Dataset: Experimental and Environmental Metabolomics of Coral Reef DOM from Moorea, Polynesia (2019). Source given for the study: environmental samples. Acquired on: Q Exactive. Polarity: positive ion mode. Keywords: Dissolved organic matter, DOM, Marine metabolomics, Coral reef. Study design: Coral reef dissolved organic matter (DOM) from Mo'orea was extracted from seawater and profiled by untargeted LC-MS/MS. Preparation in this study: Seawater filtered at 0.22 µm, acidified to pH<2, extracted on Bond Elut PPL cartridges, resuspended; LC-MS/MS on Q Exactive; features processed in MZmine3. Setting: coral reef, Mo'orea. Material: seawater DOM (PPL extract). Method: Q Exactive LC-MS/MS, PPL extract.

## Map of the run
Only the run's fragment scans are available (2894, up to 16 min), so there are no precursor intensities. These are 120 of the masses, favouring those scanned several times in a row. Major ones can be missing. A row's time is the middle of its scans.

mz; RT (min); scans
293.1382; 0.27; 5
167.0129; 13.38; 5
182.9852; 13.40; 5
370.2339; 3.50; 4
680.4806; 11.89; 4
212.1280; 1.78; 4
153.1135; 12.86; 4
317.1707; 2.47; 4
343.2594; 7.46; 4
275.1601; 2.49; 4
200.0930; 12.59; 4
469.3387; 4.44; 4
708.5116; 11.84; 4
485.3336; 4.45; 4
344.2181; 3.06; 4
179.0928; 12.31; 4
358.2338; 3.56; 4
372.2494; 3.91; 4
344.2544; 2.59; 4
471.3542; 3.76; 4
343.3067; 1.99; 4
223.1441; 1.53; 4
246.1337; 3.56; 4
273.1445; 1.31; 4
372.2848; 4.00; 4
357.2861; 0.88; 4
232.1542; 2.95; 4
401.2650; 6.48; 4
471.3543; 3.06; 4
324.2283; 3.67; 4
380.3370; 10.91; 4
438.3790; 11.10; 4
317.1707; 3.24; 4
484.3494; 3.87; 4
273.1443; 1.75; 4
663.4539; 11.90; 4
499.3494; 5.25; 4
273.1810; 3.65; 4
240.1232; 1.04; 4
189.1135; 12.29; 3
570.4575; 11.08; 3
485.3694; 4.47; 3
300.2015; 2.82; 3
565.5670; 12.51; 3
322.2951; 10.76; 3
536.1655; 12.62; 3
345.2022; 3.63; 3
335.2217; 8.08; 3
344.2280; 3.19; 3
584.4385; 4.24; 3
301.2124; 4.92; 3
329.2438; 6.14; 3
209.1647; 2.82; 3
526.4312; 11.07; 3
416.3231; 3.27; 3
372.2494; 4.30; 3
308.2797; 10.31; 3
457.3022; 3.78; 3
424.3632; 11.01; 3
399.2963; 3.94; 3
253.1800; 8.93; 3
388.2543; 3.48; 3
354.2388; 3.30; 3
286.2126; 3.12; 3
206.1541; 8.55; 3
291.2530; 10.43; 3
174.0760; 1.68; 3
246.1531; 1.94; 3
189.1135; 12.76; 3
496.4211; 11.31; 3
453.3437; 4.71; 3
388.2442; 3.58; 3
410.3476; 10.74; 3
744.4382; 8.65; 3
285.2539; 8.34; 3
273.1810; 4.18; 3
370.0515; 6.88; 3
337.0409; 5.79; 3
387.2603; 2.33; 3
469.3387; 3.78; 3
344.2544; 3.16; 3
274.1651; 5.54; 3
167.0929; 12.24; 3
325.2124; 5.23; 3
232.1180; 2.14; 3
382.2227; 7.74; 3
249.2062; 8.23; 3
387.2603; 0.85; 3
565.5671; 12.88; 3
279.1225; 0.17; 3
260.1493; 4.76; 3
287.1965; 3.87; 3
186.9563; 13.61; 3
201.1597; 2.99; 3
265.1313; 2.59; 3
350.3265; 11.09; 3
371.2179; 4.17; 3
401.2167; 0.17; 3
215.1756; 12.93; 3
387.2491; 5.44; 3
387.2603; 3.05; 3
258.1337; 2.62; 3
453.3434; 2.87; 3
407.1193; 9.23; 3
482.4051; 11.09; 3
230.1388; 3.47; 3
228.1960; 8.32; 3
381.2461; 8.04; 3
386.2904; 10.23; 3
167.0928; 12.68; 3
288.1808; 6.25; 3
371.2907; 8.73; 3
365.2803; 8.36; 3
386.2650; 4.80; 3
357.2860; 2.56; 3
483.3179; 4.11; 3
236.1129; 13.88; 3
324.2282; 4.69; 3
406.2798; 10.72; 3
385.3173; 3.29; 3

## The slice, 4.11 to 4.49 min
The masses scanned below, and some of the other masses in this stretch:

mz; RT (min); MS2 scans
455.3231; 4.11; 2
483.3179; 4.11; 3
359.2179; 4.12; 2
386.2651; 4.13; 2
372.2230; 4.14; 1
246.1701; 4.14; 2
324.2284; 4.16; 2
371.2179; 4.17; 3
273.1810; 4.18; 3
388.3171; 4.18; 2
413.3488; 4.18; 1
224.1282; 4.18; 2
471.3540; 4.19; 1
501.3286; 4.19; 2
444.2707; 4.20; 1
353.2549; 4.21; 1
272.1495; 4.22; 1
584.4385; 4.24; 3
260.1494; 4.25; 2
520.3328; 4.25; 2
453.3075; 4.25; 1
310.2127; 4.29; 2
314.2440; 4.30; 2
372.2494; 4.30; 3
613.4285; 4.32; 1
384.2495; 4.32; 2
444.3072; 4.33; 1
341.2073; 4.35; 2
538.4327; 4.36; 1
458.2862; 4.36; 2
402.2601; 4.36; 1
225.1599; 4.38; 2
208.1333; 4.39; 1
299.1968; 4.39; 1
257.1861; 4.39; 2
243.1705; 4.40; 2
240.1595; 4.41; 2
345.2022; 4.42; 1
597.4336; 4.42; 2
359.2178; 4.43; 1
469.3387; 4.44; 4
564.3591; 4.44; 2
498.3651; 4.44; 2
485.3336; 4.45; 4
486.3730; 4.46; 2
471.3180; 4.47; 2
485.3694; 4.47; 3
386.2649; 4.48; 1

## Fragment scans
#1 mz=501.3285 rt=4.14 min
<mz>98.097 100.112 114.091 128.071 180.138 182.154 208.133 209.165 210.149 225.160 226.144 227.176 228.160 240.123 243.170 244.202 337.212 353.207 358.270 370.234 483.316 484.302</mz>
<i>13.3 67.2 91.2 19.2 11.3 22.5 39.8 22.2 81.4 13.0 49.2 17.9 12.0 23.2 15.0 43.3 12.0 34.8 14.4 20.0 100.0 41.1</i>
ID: Likely formula C24H44N4O7 ([M+H]+, ion C24H45N4O7+). Confidence 0.86.
Assigned peaks:
  484.302 = C24H42N3O7+ (NH3 lost)
  483.316 = C24H43N4O6+ (H2O lost)
  370.234 = C18H32N3O5+
  358.270 = C18H36N3O4+
  353.207 = C18H29N2O5+
  337.212 = C18H29N2O4+
  244.202 = C12H26N3O2+
  243.170 = C12H23N2O3+
  240.123 = C12H18NO4+
  228.160 = C12H22NO3+
  227.176 = C12H23N2O2+
  226.144 = C12H20NO3+
  225.160 = C12H21N2O2+
  210.149 = C12H20NO2+
  209.165 = C12H21N2O+
  208.133 = C12H18NO2+
  182.154 = C11H20NO+
  180.138 = C11H18NO+
  114.091 = C6H12NO+
  100.112 = C6H14N+
  98.097 = C6H12N+

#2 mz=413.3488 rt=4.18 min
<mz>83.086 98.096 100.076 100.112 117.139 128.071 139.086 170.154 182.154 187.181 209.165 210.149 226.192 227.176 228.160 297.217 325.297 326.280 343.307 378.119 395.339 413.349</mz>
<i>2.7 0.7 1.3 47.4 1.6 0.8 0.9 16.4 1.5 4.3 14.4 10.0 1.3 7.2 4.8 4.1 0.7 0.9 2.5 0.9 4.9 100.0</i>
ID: Likely formula C22H44N4O3 ([M+H]+, ion C22H45N4O3+). Confidence 0.99. Class: Fatty Acyls.
Possible structures for C22H44N4O3 [M+H]+ (probability):
  0.11 CCCC(=O)NCCCCCCNC(=O)CCCCC(=O)NCCCCCCN (in silico)
  0.89 other
Assigned peaks:
  413.349 = precursor
  395.339 = C22H43N4O2+ (H2O lost)
  343.307 = C18H39N4O2+ (C4H6O lost)
  297.217 = C16H29N2O3+
  228.160 = C12H22NO3+
  227.176 = C12H23N2O2+
  210.149 = C12H20NO2+
  209.165 = C12H21N2O+
  187.181 = C10H23N2O+
  170.154 = C10H20NO+
  100.112 = C6H14N+
  83.086 = C6H11+

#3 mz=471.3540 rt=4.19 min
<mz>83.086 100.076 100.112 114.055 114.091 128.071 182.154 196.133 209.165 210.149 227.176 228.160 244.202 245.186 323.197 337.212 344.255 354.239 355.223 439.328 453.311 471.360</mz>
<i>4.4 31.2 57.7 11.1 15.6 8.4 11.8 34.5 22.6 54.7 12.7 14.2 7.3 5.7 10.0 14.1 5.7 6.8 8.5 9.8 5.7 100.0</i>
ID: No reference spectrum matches. Ranked ion formulas (unconfirmed): C24H47N4O5+, score 0.46. Neutral losses: CH4O to 439.328. Low-mass fragments fit 114.091 C6H12NO+, 114.055 C5H8NO2+, 100.112 C6H14N+, 100.076 C5H10NO+, 83.086 C6H11+.

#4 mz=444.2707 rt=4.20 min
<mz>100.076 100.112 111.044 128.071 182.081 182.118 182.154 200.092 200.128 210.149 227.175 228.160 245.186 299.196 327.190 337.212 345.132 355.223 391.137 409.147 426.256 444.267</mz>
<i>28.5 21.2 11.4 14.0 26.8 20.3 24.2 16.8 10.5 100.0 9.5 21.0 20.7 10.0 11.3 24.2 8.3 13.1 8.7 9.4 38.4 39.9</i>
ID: Likely formula C21H37N3O7 ([M+H]+, ion C21H38N3O7+). Confidence 0.72.
Assigned peaks:
  444.267 = precursor
  355.223 = C18H31N2O5+ (C3H7NO2 lost)
  337.212 = C18H29N2O4+
  299.196 = C15H27N2O4+
  245.186 = C12H25N2O3+
  228.160 = C12H22NO3+
  227.175 = C12H23N2O2+
  210.149 = C12H20NO2+
  200.128 = C10H18NO3+
  200.092 = C9H14NO4+
  182.154 = C11H20NO+
  182.118 = C10H16NO2+
  182.081 = C9H12NO3+
  111.044 = C6H7O2+
  100.112 = C6H14N+
  100.076 = C5H10NO+

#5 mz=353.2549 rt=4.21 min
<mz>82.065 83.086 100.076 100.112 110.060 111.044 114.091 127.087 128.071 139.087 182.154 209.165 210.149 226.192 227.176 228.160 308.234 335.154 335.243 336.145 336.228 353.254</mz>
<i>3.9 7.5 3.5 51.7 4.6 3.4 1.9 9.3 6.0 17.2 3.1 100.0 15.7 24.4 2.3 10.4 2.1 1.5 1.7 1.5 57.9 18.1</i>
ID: The ion is C18H33N4O3+. Confidence 0.95.
Assigned peaks:
  353.254 = precursor
  336.228 = C18H30N3O3+ (NH3 lost)
  228.160 = C12H22NO3+
  226.192 = C12H24N3O+
  210.149 = C12H20NO2+
  209.165 = C12H21N2O+
  139.087 = C7H11N2O+
  127.087 = C6H11N2O+
  110.060 = C6H8NO+
  100.112 = C6H14N+
  83.086 = C6H11+

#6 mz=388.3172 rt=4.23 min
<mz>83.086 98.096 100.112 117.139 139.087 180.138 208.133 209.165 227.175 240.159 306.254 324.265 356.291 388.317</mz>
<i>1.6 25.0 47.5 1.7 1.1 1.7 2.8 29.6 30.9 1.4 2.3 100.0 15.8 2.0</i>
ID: Likely formula C20H41N3O4 ([M+H]+, ion C20H42N3O4+). Confidence 0.86.
Assigned peaks:
  388.317 = precursor
  356.291 = C19H38N3O3+ (CH4O lost)
  324.265 = C18H34N3O2+
  227.175 = C12H23N2O2+
  209.165 = C12H21N2O+
  100.112 = C6H14N+
  98.096 = C6H12N+

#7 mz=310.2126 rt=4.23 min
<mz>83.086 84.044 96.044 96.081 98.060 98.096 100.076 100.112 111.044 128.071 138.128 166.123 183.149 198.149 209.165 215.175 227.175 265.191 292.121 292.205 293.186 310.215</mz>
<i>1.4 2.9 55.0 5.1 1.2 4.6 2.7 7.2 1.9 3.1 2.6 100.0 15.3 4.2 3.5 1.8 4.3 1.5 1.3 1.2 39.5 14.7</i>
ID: The ion is C16H28N3O3+. Confidence 0.99.
Assigned peaks:
  310.215 = precursor
  293.186 = C16H25N2O3+ (NH3 lost)
  227.175 = C12H23N2O2+ (C4H5NO lost)
  198.149 = C11H20NO2+
  183.149 = C10H19N2O+
  166.123 = C10H16NO+
  100.112 = C6H14N+
  98.096 = C6H12N+
  96.081 = C6H10N+
  96.044 = C5H6NO+

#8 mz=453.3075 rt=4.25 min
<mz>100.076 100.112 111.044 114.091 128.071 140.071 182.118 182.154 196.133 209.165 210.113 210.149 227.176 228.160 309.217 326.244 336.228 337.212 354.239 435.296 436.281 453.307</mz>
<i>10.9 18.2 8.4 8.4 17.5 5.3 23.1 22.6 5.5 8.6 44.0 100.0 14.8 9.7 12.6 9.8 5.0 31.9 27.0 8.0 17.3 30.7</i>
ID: The ion is C23H41N4O5+. Confidence 0.99.
Assigned peaks:
  453.307 = precursor
  436.281 = C23H38N3O5+ (NH3 lost)
  435.296 = C23H39N4O4+ (H2O lost)
  354.239 = C18H32N3O4+ (C5H9NO lost)
  337.212 = C18H29N2O4+
  336.228 = C18H30N3O3+
  326.244 = C17H32N3O3+
  309.217 = C17H29N2O3+
  228.160 = C12H22NO3+
  227.176 = C12H23N2O2+
  210.149 = C12H20NO2+
  210.113 = C11H16NO3+
  209.165 = C12H21N2O+
  196.133 = C11H18NO2+
  182.154 = C11H20NO+
  182.118 = C10H16NO2+
  140.071 = C7H10NO2+
  114.091 = C6H12NO+
  111.044 = C6H7O2+
  100.112 = C6H14N+
  100.076 = C5H10NO+

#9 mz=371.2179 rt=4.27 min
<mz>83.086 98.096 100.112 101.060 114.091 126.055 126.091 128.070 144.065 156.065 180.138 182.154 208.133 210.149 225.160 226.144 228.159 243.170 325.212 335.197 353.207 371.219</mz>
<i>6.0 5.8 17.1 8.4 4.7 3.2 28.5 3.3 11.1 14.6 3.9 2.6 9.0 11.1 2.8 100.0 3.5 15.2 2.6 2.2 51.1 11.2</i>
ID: Likely formula C18H30N2O6 ([M+H]+, ion C18H31N2O6+). Confidence 0.86.
Assigned peaks:
  371.219 = precursor
  353.207 = C18H29N2O5+ (H2O lost)
  243.170 = C12H23N2O3+
  226.144 = C12H20NO3+
  210.149 = C12H20NO2+
  208.133 = C12H18NO2+
  156.065 = C7H10NO3+
  144.065 = C6H10NO3+
  126.091 = C7H12NO+
  114.091 = C6H12NO+
  101.060 = C5H9O2+
  100.112 = C6H14N+
  98.096 = C6H12N+
  83.086 = C6H11+

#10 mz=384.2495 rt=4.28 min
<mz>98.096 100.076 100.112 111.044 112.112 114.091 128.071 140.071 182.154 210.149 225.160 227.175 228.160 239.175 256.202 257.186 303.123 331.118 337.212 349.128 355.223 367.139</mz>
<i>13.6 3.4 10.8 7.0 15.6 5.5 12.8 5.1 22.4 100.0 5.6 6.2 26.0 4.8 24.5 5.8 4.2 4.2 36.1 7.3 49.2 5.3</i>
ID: Best ion formula, uncertain: C19H34N3O5+. Confidence 0.88.
Assigned peaks:
  355.223 = C18H31N2O5+ (CH3N lost)
  337.212 = C18H29N2O4+ (CH5NO lost)
  257.186 = C13H25N2O3+
  256.202 = C13H26N3O2+
  239.175 = C13H23N2O2+
  228.160 = C12H22NO3+
  227.175 = C12H23N2O2+
  225.160 = C12H21N2O2+
  210.149 = C12H20NO2+
  182.154 = C11H20NO+
  140.071 = C7H10NO2+
  114.091 = C6H12NO+
  112.112 = C7H14N+
  111.044 = C6H7O2+
  100.112 = C6H14N+
  98.096 = C6H12N+

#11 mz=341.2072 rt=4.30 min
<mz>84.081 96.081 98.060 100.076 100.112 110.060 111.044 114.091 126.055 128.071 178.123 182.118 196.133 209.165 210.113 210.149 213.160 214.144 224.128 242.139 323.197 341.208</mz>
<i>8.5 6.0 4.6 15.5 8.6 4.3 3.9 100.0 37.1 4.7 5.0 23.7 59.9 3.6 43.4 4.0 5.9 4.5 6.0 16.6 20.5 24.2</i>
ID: Likely formula C17H28N2O5 ([M+H]+, ion C17H29N2O5+). Confidence 0.83.
Assigned peaks:
  341.208 = precursor
  323.197 = C17H27N2O4+ (H2O lost)
  242.139 = C12H20NO4+ (C5H9NO lost)
  224.128 = C12H18NO3+
  214.144 = C11H20NO3+
  213.160 = C11H21N2O2+
  210.149 = C12H20NO2+
  210.113 = C11H16NO3+
  196.133 = C11H18NO2+
  182.118 = C10H16NO2+
  178.123 = C11H16NO+
  126.055 = C6H8NO2+
  114.091 = C6H12NO+
  110.060 = C6H8NO+
  100.112 = C6H14N+
  100.076 = C5H10NO+
  98.060 = C5H8NO+
  96.081 = C6H10N+
  84.081 = C5H10N+

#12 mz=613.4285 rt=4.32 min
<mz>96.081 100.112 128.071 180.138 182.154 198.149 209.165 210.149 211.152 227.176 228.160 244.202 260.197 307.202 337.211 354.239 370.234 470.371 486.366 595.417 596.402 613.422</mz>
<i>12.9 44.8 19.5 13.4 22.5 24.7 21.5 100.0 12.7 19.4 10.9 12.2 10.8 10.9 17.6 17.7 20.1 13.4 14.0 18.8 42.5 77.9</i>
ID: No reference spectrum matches. No confident formula. Neutral losses: NH3 to 596.402, H2O to 595.417. Low-mass fragments fit 100.112 C6H14N+, 96.081 C6H10N+.

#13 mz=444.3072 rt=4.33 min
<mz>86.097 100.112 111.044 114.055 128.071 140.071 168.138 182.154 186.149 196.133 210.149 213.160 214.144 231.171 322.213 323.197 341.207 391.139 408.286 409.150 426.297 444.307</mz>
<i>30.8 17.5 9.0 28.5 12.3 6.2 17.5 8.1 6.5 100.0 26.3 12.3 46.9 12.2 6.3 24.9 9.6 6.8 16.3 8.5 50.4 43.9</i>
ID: Best ion formula, uncertain: C22H42N3O6+. Confidence 0.72.
Possible structures for C22H38N2O6 [M+NH4]+ (probability):
  0.13 CC(C)C1OC(=O)C(C(C)C)N(C)C(=O)C(C(C)C)OC(=O)C(C(C)C)N(C)C1=O
  0.87 other
Assigned peaks:
  444.307 = precursor
  426.297 = C22H40N3O5+ (H2O lost)
  408.286 = C22H38N3O4+ (2 H2O lost)
  341.207 = C17H29N2O5+
  231.171 = C11H23N2O3+
  214.144 = C11H20NO3+
  213.160 = C11H21N2O2+
  210.149 = C12H20NO2+
  196.133 = C11H18NO2+
  186.149 = C10H20NO2+
  182.154 = C11H20NO+
  168.138 = C10H18NO+
  140.071 = C7H10NO2+
  114.055 = C5H8NO2+
  111.044 = C6H7O2+
  100.112 = C6H14N+
  86.097 = C5H12N+

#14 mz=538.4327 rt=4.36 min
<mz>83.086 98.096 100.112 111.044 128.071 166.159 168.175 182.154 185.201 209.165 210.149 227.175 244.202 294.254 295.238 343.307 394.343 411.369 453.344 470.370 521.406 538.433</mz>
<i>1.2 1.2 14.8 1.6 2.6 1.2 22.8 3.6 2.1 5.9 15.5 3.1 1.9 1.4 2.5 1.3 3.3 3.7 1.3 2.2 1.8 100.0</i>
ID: Best ion formula, uncertain: C29H56N5O4+. Confidence 0.85.
Assigned peaks:
  538.433 = precursor
  521.406 = C29H53N4O4+ (NH3 lost)
  470.370 = C24H48N5O4+ (C5H8 lost)
  453.344 = C24H45N4O4+ (C5H11N lost)
  411.369 = C23H47N4O2+
  394.343 = C23H44N3O2+
  343.307 = C18H39N4O2+
  295.238 = C17H31N2O2+
  294.254 = C17H32N3O+
  244.202 = C12H26N3O2+
  227.175 = C12H23N2O2+
  210.149 = C12H20NO2+
  209.165 = C12H21N2O+
  185.201 = C11H25N2+
  182.154 = C11H20NO+
  168.175 = C11H22N+
  166.159 = C11H20N+
  111.044 = C6H7O2+
  100.112 = C6H14N+
  98.096 = C6H12N+
  83.086 = C6H11+

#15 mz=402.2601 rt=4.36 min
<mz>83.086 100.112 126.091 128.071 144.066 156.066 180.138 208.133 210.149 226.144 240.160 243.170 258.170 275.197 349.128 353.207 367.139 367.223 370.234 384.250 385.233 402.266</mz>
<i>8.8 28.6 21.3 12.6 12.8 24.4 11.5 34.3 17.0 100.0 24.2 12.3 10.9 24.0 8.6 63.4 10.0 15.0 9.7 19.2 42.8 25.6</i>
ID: Likely formula C19H35N3O6 ([M+H]+, ion C19H36N3O6+). Confidence 0.84.
Assigned peaks:
  385.233 = C19H33N2O6+ (NH3 lost)
  384.250 = C19H34N3O5+ (H2O lost)
  370.234 = C18H32N3O5+ (CH4O lost)
  367.223 = C19H31N2O5+ (H2O + NH3 lost)
  353.207 = C18H29N2O5+
  275.197 = C13H27N2O4+
  258.170 = C13H24NO4+
  243.170 = C12H23N2O3+
  240.160 = C13H22NO3+
  226.144 = C12H20NO3+
  210.149 = C12H20NO2+
  208.133 = C12H18NO2+
  180.138 = C11H18NO+
  156.066 = C7H10NO3+
  144.066 = C6H10NO3+
  126.091 = C7H12NO+
  100.112 = C6H14N+
  83.086 = C6H11+

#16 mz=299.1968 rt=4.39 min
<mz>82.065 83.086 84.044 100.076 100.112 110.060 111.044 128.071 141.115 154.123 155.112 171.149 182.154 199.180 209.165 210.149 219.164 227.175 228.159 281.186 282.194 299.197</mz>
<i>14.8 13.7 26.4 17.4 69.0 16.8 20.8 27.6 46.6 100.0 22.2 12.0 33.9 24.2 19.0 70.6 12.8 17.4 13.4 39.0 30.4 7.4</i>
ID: Likely formula C15H26N2O4 ([M+H]+, ion C15H27N2O4+). Confidence 0.78.
Possible structures for C15H26N2O4 [M+H]+ (probability):
  0.15 6-[[3-(azepan-1-yl)-3-oxopropyl]amino]-6-oxohexanoic acid, O=C(O)CCCCC(=O)NCCC(=O)N1CCCCCC1
  0.05 C#CCOCCC(=O)NCCC(=O)NC(CO)CC(C)C
  0.80 other
Assigned peaks:
  299.197 = precursor
  282.194 = C15H26N2O3+•
  281.186 = C15H25N2O3+ (H2O lost)
  228.159 = C12H22NO3+ (C3H5NO lost)
  227.175 = C12H23N2O2+ (C3H4O2 lost)
  210.149 = C12H20NO2+ (C3H7NO2 lost)
  209.165 = C12H21N2O+ (C3H6O3 lost)
  199.180 = C11H23N2O+
  182.154 = C11H20NO+
  171.149 = C9H19N2O+
  154.123 = C9H16NO+
  111.044 = C6H7O2+
  110.060 = C6H8NO+
  100.112 = C6H14N+
  100.076 = C5H10NO+
  84.044 = C4H6NO+
  83.086 = C6H11+
  82.065 = C5H8N+

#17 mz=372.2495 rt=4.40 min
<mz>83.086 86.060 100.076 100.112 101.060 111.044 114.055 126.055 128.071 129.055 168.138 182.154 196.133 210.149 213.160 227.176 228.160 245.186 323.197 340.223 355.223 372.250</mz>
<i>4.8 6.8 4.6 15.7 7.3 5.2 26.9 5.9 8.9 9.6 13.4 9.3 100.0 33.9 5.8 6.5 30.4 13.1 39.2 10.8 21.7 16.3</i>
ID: Likely formula C18H33N3O5 ([M+H]+, ion C18H34N3O5+). Confidence 0.91.
Assigned peaks:
  372.250 = precursor
  355.223 = C18H31N2O5+ (NH3 lost)
  340.223 = C17H30N3O4+ (CH4O lost)
  323.197 = C17H27N2O4+
  245.186 = C12H25N2O3+
  228.160 = C12H22NO3+
  227.176 = C12H23N2O2+
  213.160 = C11H21N2O2+
  210.149 = C12H20NO2+
  196.133 = C11H18NO2+
  182.154 = C11H20NO+
  168.138 = C10H18NO+
  129.055 = C6H9O3+
  126.055 = C6H8NO2+
  114.055 = C5H8NO2+
  111.044 = C6H7O2+
  101.060 = C5H9O2+
  100.112 = C6H14N+
  100.076 = C5H10NO+
  86.060 = C4H8NO+
  83.086 = C6H11+

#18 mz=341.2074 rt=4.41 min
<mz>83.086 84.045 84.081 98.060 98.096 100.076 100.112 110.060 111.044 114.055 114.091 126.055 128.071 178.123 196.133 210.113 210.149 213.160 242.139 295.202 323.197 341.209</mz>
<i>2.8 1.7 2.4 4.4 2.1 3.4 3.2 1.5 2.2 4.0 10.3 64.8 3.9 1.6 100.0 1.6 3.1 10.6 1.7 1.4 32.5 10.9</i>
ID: The ion is C17H29N2O5+. Confidence 1.00.
Assigned peaks:
  341.209 = precursor
  323.197 = C17H27N2O4+ (H2O lost)
  213.160 = C11H21N2O2+
  196.133 = C11H18NO2+
  126.055 = C6H8NO2+
  114.091 = C6H12NO+
  114.055 = C5H8NO2+
  98.060 = C5H8NO+

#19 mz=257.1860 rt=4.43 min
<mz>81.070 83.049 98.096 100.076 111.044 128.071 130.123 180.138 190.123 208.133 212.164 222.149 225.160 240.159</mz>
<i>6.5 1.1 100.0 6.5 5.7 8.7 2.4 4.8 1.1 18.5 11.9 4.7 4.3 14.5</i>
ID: Likely formula C13H24N2O3 ([M+H]+, ion C13H25N2O3+). Confidence 0.89.
Assigned peaks:
  240.159 = C13H22NO3+ (NH3 lost)
  225.160 = C12H21N2O2+ (CH4O lost)
  222.149 = C13H20NO2+ (H2O + NH3 lost)
  212.164 = C12H22NO2+ (CH3NO lost)
  208.133 = C12H18NO2+
  180.138 = C11H18NO+ (C2H7NO2 lost)
  111.044 = C6H7O2+
  100.076 = C5H10NO+
  98.096 = C6H12N+
  81.070 = C6H9+

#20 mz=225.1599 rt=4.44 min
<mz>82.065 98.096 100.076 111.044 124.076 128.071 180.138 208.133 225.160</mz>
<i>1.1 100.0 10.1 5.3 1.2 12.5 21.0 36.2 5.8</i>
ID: The ion is C12H21N2O2+. Confidence 0.99.
Assigned peaks:
  225.160 = precursor
  208.133 = C12H18NO2+ (NH3 lost)
  180.138 = C11H18NO+ (CH3NO lost)
  111.044 = C6H7O2+
  100.076 = C5H10NO+
  98.096 = C6H12N+

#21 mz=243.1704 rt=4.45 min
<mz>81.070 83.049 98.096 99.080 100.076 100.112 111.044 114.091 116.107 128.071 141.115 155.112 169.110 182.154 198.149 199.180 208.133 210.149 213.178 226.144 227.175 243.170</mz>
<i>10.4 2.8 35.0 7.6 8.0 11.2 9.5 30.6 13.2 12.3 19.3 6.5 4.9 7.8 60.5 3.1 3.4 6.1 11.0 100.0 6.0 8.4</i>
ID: The ion is C12H23N2O3+. Confidence 1.00.
Possible structures for C12H22N2O3 [M+H]+ (probability):
  0.11 NC(=O)CCCCC(=O)NCCCCCC=O (in silico)
  0.89 other
Assigned peaks:
  243.170 = precursor
  226.144 = C12H20NO3+ (NH3 lost)
  198.149 = C11H20NO2+ (CH3NO lost)
  182.154 = C11H20NO+ (CH3NO2 lost)
  116.107 = C6H14NO+
  114.091 = C6H12NO+
  111.044 = C6H7O2+
  100.112 = C6H14N+
  100.076 = C5H10NO+
  99.080 = C6H11O+
  98.096 = C6H12N+
  81.070 = C6H9+

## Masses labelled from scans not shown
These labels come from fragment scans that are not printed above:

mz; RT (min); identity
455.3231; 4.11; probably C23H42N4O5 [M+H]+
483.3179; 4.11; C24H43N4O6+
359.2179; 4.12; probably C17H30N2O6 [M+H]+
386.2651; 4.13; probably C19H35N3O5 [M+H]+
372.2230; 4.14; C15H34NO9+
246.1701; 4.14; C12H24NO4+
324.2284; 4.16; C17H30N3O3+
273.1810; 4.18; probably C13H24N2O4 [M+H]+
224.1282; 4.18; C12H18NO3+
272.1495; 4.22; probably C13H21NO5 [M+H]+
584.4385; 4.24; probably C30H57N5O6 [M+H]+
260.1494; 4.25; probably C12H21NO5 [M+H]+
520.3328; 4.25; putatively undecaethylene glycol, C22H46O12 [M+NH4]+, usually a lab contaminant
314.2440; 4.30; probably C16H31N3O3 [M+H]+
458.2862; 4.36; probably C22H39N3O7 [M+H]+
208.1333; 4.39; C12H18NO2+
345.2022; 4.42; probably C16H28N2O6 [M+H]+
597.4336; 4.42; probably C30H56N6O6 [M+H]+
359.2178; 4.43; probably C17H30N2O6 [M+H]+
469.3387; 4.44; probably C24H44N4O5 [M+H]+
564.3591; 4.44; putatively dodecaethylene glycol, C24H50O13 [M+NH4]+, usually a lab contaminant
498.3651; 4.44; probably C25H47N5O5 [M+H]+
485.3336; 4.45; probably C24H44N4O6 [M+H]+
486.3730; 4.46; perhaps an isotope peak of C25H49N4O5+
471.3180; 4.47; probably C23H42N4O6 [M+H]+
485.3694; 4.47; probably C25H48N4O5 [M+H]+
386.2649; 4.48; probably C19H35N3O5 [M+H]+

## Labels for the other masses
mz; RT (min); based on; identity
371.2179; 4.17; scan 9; probably C18H30N2O6 [M+H]+
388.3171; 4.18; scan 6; probably C20H41N3O4 [M+H]+
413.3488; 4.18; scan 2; probably C22H44N4O3 [M+H]+
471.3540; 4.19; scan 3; not assigned
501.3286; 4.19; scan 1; probably C24H44N4O7 [M+H]+
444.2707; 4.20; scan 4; probably C21H37N3O7 [M+H]+
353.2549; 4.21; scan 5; C18H33N4O3+
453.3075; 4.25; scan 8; C23H41N4O5+
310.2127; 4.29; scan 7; C16H28N3O3+
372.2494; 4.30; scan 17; probably C18H33N3O5 [M+H]+
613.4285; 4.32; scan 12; not assigned
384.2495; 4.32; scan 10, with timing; probably [M+H-H2O]+ of the molecule that gives 402.2601 (C19H35N3O6)
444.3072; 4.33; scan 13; tentatively C22H42N3O6+
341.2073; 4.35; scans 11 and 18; probably C17H28N2O5 [M+H]+
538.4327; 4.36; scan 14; tentatively C29H56N5O4+
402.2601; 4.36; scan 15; probably C19H35N3O6 [M+H]+
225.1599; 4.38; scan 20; C12H21N2O2+
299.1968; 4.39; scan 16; probably C15H26N2O4 [M+H]+
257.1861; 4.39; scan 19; probably C13H24N2O3 [M+H]+
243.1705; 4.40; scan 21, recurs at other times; C12H23N2O3+ (perhaps background, or a peak's tail)
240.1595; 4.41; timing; probably [M+H-NH3]+ of the molecule that gives 257.1861 (C13H24N2O3)

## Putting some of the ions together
- At 4.36 min, 2 masses probably come from one molecule, C19H35N3O6: 402.2601 [M+H]+ and 384.2495 [M+H-H2O]+.
- At 4.39 min, 2 masses probably come from one molecule, C13H24N2O3: 257.1861 [M+H]+ and 240.1595 [M+H-NH3]+.